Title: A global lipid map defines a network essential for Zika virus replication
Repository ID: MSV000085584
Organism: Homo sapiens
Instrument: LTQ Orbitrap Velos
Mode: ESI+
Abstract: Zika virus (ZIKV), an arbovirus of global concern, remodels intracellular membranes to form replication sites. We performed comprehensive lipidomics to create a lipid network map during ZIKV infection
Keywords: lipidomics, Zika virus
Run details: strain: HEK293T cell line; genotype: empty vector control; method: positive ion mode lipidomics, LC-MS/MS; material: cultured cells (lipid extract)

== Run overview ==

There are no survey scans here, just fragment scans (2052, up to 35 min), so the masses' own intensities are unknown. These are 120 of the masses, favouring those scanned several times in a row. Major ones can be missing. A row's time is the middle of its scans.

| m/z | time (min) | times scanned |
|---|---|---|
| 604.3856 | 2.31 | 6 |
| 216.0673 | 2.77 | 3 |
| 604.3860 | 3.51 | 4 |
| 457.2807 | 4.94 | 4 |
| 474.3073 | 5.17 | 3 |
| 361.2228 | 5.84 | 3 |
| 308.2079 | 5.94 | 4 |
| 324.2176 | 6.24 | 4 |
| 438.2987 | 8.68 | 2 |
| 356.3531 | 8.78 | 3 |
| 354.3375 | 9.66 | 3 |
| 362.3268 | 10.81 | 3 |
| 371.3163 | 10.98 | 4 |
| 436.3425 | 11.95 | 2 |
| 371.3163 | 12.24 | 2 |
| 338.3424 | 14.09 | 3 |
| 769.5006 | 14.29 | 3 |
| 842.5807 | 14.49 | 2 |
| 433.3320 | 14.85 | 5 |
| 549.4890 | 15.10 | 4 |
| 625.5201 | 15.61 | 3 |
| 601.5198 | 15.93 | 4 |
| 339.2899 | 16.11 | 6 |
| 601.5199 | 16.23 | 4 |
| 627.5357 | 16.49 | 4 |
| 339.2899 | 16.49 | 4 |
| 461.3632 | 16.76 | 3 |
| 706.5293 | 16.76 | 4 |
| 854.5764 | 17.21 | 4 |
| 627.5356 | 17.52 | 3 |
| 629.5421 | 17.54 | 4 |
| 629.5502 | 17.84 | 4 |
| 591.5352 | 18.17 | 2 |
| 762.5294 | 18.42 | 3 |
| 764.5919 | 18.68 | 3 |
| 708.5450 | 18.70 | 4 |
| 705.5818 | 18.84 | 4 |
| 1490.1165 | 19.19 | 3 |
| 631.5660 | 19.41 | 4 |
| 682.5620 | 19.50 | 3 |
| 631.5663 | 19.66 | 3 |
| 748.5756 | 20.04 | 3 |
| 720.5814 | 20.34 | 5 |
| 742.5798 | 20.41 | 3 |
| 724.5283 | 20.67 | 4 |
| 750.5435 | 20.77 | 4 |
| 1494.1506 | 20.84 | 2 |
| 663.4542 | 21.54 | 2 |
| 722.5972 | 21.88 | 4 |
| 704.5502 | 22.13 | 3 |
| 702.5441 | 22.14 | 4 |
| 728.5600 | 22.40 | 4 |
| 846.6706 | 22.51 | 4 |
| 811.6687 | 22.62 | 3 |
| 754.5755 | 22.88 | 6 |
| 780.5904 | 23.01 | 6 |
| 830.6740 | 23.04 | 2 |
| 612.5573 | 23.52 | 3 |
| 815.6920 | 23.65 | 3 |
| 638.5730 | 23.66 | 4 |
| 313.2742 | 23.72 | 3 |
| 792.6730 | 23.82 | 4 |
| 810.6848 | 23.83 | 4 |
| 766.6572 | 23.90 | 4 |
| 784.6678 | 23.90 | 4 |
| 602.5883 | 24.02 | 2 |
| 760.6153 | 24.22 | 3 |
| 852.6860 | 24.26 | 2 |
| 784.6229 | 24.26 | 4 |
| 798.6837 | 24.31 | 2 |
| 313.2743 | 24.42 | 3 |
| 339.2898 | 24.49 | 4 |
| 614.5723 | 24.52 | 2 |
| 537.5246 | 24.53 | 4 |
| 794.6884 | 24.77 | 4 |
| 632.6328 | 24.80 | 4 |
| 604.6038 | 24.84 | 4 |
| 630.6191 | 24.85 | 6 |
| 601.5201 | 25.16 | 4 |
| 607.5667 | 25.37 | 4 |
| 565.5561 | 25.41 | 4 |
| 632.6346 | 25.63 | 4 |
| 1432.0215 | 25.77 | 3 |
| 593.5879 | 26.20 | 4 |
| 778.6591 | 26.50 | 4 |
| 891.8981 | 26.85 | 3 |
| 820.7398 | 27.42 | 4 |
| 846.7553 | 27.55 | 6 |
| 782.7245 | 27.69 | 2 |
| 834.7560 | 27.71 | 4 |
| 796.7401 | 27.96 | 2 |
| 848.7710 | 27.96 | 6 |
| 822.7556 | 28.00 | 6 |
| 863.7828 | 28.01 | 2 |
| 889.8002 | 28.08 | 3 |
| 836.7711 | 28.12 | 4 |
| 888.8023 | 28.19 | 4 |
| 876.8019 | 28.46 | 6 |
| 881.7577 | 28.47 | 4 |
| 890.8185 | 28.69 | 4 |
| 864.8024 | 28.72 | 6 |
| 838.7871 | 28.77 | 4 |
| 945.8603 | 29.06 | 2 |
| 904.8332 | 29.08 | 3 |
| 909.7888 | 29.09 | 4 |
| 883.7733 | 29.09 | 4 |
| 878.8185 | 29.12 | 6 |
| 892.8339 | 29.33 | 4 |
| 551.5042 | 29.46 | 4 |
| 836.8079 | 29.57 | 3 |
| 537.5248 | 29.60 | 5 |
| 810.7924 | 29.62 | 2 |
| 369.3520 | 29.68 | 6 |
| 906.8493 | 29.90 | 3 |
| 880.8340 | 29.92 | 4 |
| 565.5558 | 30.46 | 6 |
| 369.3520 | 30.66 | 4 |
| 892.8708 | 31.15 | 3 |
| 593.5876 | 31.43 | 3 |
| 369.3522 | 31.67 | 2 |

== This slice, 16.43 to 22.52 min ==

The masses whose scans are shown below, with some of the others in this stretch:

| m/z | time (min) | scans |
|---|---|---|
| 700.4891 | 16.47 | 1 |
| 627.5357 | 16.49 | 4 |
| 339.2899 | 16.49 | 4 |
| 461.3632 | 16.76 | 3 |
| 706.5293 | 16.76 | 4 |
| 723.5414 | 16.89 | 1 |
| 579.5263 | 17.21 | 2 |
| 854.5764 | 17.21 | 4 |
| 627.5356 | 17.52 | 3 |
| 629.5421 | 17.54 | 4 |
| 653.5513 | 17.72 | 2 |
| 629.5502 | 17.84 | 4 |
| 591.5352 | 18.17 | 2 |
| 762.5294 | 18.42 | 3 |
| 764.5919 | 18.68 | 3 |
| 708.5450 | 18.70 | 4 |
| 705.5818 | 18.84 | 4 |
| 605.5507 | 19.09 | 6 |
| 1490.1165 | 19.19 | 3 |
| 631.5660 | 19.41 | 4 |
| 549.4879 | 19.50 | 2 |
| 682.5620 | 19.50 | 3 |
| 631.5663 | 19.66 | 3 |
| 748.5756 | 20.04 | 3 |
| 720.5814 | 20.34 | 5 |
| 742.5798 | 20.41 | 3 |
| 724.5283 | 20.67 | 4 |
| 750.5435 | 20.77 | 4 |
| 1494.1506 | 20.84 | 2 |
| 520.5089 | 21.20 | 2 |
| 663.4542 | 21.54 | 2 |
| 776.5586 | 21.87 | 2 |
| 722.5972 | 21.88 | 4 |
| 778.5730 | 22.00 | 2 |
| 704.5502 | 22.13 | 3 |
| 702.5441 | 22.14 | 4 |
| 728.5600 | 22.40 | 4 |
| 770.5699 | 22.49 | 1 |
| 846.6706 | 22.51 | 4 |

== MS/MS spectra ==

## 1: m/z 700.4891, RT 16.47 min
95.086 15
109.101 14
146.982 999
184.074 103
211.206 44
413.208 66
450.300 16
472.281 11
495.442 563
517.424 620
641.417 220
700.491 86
[M+Na]+ of C36H72NO8P. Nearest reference: PC 28:0; the fit is partial.
Fragment ions:
95.086: C7H11+
109.101: C8H13+
146.982: C2H5NaO4P+
211.206: C14H27O+
413.208: C19H35NaO6P+
450.300: C22H45NO6P+
472.281: C22H44NNaO6P+
495.442: C31H59O4+
700.491: precursor

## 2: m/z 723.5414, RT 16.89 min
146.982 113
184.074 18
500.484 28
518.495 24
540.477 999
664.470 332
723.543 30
Lipid SM 34:2;O2 (C39H77N2O6P, [M+Na]+); chains and positions are not fixed. Confidence 0.98.
Fragment ions:
146.982: C2H5NaO4P+
540.477: C34H63NNaO2+
664.470: C36H68NNaO6P+
723.543: precursor

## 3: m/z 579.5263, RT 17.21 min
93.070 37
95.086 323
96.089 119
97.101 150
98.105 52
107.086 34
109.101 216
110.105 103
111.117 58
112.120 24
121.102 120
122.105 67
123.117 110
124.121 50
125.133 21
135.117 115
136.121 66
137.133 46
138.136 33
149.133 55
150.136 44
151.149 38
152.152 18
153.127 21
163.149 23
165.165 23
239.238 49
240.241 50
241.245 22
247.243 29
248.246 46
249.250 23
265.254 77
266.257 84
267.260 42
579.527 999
Tentative composition C37H69O4+.

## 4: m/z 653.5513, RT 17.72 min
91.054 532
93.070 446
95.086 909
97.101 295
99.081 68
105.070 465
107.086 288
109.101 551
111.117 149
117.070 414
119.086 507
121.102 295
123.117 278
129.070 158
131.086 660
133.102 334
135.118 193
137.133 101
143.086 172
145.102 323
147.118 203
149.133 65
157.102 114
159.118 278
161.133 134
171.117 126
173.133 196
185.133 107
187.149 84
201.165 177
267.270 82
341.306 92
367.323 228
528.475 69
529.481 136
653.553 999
Ion formula C43H73O4+; adduct and structure open. Confidence 0.98.
Fragment ions:
91.054: C7H7+
93.070: C7H9+
95.086: C7H11+
97.101: C7H13+
99.081: C6H11O+
105.070: C8H9+
107.086: C8H11+
109.101: C8H13+
111.117: C8H15+
117.070: C9H9+
119.086: C9H11+
121.102: C9H13+
123.117: C9H15+
129.070: C10H9+
131.086: C10H11+
133.102: C10H13+
135.118: C10H15+
137.133: C10H17+
143.086: C11H11+
145.102: C11H13+
147.118: C11H15+
149.133: C11H17+
157.102: C12H13+
159.118: C12H15+
161.133: C12H17+
171.117: C13H15+
173.133: C13H17+
185.133: C14H17+
187.149: C14H19+
201.165: C15H21+
267.270: C18H35O+
341.306: C21H41O3+
367.323: C23H43O3+
653.553: precursor

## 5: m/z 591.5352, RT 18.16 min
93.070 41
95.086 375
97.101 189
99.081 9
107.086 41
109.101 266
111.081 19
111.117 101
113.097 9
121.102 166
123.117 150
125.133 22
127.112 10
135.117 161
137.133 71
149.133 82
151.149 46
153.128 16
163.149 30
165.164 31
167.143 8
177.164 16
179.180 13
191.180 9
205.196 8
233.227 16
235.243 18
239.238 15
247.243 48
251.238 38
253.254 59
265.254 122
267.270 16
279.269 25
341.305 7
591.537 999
Ion formula C38H71O4+; adduct and structure open. Confidence 1.00. Class: Glycerolipids.
Fragment ions:
93.070: C7H9+
95.086: C7H11+
97.101: C7H13+
107.086: C8H11+
109.101: C8H13+
111.081: C7H11O+
111.117: C8H15+
121.102: C9H13+
123.117: C9H15+
125.133: C9H17+
135.117: C10H15+
137.133: C10H17+
149.133: C11H17+
151.149: C11H19+
153.128: C10H17O+
163.149: C12H19+
165.164: C12H21+
177.164: C13H21+
233.227: C17H29+
235.243: C17H31+
239.238: C16H31O+
247.243: C18H31+
251.238: C17H31O+
253.254: C17H33O+
265.254: C18H33O+
267.270: C18H35O+
279.269: C19H35O+
591.537: precursor

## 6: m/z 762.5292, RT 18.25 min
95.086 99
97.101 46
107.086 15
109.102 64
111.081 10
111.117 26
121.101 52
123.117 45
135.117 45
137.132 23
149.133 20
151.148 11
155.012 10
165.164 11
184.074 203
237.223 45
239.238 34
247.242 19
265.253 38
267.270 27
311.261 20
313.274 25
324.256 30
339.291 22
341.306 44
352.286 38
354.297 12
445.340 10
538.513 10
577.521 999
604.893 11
PS 34:1, C40H76NO10P, [M+H]+; phosphatidylserine by its class-specific fragments.
Fragment ions:
95.086: C7H11+
97.101: C7H13+
109.102: C8H13+
121.101: C9H13+
123.117: C9H15+
135.117: C10H15+
237.223: C16H29O+
341.306: C21H41O3+
577.521: C37H69O4+

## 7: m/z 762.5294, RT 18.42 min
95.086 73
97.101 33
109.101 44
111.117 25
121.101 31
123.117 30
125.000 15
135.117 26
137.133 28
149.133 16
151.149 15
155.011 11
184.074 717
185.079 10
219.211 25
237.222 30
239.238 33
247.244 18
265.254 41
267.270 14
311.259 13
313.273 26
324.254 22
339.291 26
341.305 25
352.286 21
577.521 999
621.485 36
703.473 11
Lipid: PS 34:1 (C40H76NO10P, [M+H]+).
Fragment ions:
95.086: C7H11+
109.101: C8H13+
265.254: C18H33O+
577.521: C37H69O4+

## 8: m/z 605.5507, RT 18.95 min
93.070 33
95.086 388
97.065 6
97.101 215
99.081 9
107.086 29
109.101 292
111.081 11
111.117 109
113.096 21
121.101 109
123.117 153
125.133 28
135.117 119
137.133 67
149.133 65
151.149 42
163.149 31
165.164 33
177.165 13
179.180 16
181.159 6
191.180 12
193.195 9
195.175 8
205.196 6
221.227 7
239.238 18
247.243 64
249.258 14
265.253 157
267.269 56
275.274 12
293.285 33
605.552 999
Ion C39H73O4+, likely [M+H-H2O]+ of C39H74O5; structure open. Confidence 0.95. Class: Glycerolipids.
Fragment ions:
93.070: C7H9+
95.086: C7H11+
97.101: C7H13+
107.086: C8H11+
109.101: C8H13+
111.117: C8H15+
113.096: C7H13O+
121.101: C9H13+
123.117: C9H15+
125.133: C9H17+
135.117: C10H15+
137.133: C10H17+
149.133: C11H17+
151.149: C11H19+
163.149: C12H19+
165.164: C12H21+
179.180: C13H23+
239.238: C16H31O+
247.243: C18H31+
265.253: C18H33O+
267.269: C18H35O+
293.285: C20H37O+
605.552: precursor

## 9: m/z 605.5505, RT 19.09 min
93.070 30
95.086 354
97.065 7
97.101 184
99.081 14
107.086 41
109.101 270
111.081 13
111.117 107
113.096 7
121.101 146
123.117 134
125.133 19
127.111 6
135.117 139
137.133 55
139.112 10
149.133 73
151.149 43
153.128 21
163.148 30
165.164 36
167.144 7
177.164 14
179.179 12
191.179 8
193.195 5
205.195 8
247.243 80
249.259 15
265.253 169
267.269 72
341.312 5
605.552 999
Ion formula C39H73O4+; adduct and structure open. Confidence 1.00. Class: Glycerolipids.
Fragment ions:
93.070: C7H9+
95.086: C7H11+
97.101: C7H13+
107.086: C8H11+
109.101: C8H13+
111.117: C8H15+
121.101: C9H13+
123.117: C9H15+
125.133: C9H17+
135.117: C10H15+
137.133: C10H17+
149.133: C11H17+
151.149: C11H19+
153.128: C10H17O+
163.148: C12H19+
165.164: C12H21+
177.164: C13H21+
247.243: C18H31+
249.259: C18H33+
265.253: C18H33O+
267.269: C18H35O+
605.552: precursor

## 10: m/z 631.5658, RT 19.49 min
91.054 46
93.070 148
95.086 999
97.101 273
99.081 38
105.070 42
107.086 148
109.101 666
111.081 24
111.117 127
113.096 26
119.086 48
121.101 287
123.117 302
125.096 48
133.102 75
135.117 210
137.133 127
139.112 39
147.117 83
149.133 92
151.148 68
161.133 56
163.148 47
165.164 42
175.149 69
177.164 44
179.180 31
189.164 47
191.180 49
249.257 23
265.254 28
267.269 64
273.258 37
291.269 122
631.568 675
Ion formula C41H75O4+; adduct and structure open. Confidence 0.99. Class: Glycerolipids.
Fragment ions:
91.054: C7H7+
93.070: C7H9+
95.086: C7H11+
97.101: C7H13+
105.070: C8H9+
107.086: C8H11+
109.101: C8H13+
111.117: C8H15+
119.086: C9H11+
121.101: C9H13+
123.117: C9H15+
125.096: C8H13O+
133.102: C10H13+
135.117: C10H15+
137.133: C10H17+
147.117: C11H15+
149.133: C11H17+
151.148: C11H19+
161.133: C12H17+
163.148: C12H19+
165.164: C12H21+
175.149: C13H19+
177.164: C13H21+
189.164: C14H21+
191.180: C14H23+
267.269: C18H35O+
291.269: C20H35O+
631.568: precursor

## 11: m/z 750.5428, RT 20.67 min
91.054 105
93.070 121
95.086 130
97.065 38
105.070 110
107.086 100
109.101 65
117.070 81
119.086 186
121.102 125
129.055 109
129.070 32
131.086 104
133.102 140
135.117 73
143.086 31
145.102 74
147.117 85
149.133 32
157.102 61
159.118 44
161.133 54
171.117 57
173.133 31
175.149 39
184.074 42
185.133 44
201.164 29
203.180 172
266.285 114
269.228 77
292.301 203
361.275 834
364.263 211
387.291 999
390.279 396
Ion formula C43H77NO7P+; adduct and structure open. Confidence 1.00.
Fragment ions:
91.054: C7H7+
93.070: C7H9+
95.086: C7H11+
105.070: C8H9+
107.086: C8H11+
109.101: C8H13+
117.070: C9H9+
119.086: C9H11+
121.102: C9H13+
129.055: C6H9O3+
131.086: C10H11+
133.102: C10H13+
135.117: C10H15+
145.102: C11H13+
147.117: C11H15+
157.102: C12H13+
159.118: C12H15+
161.133: C12H17+
171.117: C13H15+
184.074: C5H15NO4P+
185.133: C14H17+
203.180: C15H23+
266.285: C18H36N+
269.228: C20H29+
292.301: C20H38N+
361.275: C23H37O3+
364.263: C18H39NO4P+
387.291: C25H39O3+
390.279: C20H41NO4P+

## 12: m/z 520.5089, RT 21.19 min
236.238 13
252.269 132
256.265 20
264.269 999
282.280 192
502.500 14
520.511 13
Lipid: Cer 18:1;O2/16:0 (C34H67NO3, [M+H-H2O]+).
Fragment ions:
252.269: C17H34N+
264.269: C18H34N+
282.280: C18H36NO+
520.511: precursor

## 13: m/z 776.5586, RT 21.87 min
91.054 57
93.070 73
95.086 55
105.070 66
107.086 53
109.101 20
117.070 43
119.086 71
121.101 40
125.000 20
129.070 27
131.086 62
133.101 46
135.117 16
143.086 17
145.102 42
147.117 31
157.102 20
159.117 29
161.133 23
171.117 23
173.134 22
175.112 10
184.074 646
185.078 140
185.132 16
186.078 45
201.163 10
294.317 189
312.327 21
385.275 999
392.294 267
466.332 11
Ion formula C45H79NO7P+; adduct and structure open. Confidence 1.00.
Fragment ions:
91.054: C7H7+
93.070: C7H9+
95.086: C7H11+
105.070: C8H9+
107.086: C8H11+
117.070: C9H9+
119.086: C9H11+
121.101: C9H13+
131.086: C10H11+
133.101: C10H13+
145.102: C11H13+
184.074: C5H15NO4P+
294.317: C20H40N+
385.275: C25H37O3+
392.294: C20H43NO4P+

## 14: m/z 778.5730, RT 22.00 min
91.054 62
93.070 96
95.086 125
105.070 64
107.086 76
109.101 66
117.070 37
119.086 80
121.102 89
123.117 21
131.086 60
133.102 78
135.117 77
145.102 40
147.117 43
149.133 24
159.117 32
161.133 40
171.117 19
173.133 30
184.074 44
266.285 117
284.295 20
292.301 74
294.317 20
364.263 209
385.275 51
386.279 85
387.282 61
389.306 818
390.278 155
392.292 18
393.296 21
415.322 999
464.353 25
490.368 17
Ion formula C45H81NO7P+; adduct and structure open. Confidence 0.94. Class: Glycerophospholipids.
Fragment ions:
91.054: C7H7+
93.070: C7H9+
95.086: C7H11+
105.070: C8H9+
107.086: C8H11+
109.101: C8H13+
119.086: C9H11+
121.102: C9H13+
131.086: C10H11+
133.102: C10H13+
135.117: C10H15+
145.102: C11H13+
147.117: C11H15+
161.133: C12H17+
184.074: C5H15NO4P+
266.285: C18H36N+
292.301: C20H38N+
364.263: C18H39NO4P+
385.275: C25H37O3+
389.306: C25H41O3+
390.278: C20H41NO4P+
415.322: C27H43O3+

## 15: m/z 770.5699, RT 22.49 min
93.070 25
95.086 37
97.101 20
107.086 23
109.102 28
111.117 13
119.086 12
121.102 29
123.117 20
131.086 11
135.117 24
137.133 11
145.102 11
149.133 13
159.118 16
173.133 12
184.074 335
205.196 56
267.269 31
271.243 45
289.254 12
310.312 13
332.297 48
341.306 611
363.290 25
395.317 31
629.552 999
Ion formula C43H81NO8P+; adduct and structure open. Confidence 1.00. Class: Glycerophospholipids.
Fragment ions:
184.074: C5H15NO4P+
205.196: C15H25+
271.243: C20H31+
332.297: C22H38NO+
341.306: C21H41O3+
629.552: C41H73O4+

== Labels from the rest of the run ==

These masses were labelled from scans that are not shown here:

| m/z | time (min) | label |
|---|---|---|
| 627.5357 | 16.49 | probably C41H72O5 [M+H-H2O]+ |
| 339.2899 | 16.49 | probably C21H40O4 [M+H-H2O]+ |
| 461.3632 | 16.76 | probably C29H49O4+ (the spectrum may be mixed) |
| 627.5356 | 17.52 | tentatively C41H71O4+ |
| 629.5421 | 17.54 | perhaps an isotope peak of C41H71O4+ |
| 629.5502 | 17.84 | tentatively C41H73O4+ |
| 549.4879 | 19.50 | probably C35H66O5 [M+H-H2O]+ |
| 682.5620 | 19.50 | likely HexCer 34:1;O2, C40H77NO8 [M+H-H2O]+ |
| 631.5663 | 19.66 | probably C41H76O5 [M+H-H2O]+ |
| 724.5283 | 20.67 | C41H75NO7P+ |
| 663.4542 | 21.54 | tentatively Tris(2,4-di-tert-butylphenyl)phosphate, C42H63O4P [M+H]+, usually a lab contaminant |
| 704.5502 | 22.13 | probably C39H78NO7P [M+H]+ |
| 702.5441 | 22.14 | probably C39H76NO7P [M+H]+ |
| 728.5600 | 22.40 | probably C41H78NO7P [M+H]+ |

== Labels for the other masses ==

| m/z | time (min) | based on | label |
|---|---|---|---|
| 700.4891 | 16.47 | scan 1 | tentatively PC 28:0 or an isomer, C36H72NO8P [M+Na]+ |
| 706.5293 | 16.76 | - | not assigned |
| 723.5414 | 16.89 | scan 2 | SM 34:2;O2, C39H77N2O6P [M+Na]+ |
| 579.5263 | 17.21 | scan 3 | perhaps an isotope peak of C37H69O4+ |
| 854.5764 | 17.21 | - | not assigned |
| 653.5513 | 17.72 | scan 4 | C43H73O4+ |
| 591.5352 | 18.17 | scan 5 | C38H71O4+ |
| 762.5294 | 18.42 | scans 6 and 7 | PS 34:1, C40H76NO10P [M+H]+ |
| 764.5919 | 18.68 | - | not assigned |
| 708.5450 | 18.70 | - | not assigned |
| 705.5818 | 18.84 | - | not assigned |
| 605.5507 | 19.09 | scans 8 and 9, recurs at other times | probably C39H74O5 [M+H-H2O]+ (perhaps background, or a peak's tail) |
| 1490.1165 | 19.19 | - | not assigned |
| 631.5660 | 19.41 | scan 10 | C41H75O4+ |
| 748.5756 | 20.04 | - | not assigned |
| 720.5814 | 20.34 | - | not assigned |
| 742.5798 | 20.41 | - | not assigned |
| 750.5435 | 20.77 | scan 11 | C43H77NO7P+ |
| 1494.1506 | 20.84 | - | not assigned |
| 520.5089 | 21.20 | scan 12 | Cer 18:1;O2/16:0, C34H67NO3 [M+H-H2O]+ |
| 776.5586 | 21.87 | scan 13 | C45H79NO7P+ |
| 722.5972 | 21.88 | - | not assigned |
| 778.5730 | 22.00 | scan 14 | C45H81NO7P+ |
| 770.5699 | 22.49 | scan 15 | C43H81NO8P+ |
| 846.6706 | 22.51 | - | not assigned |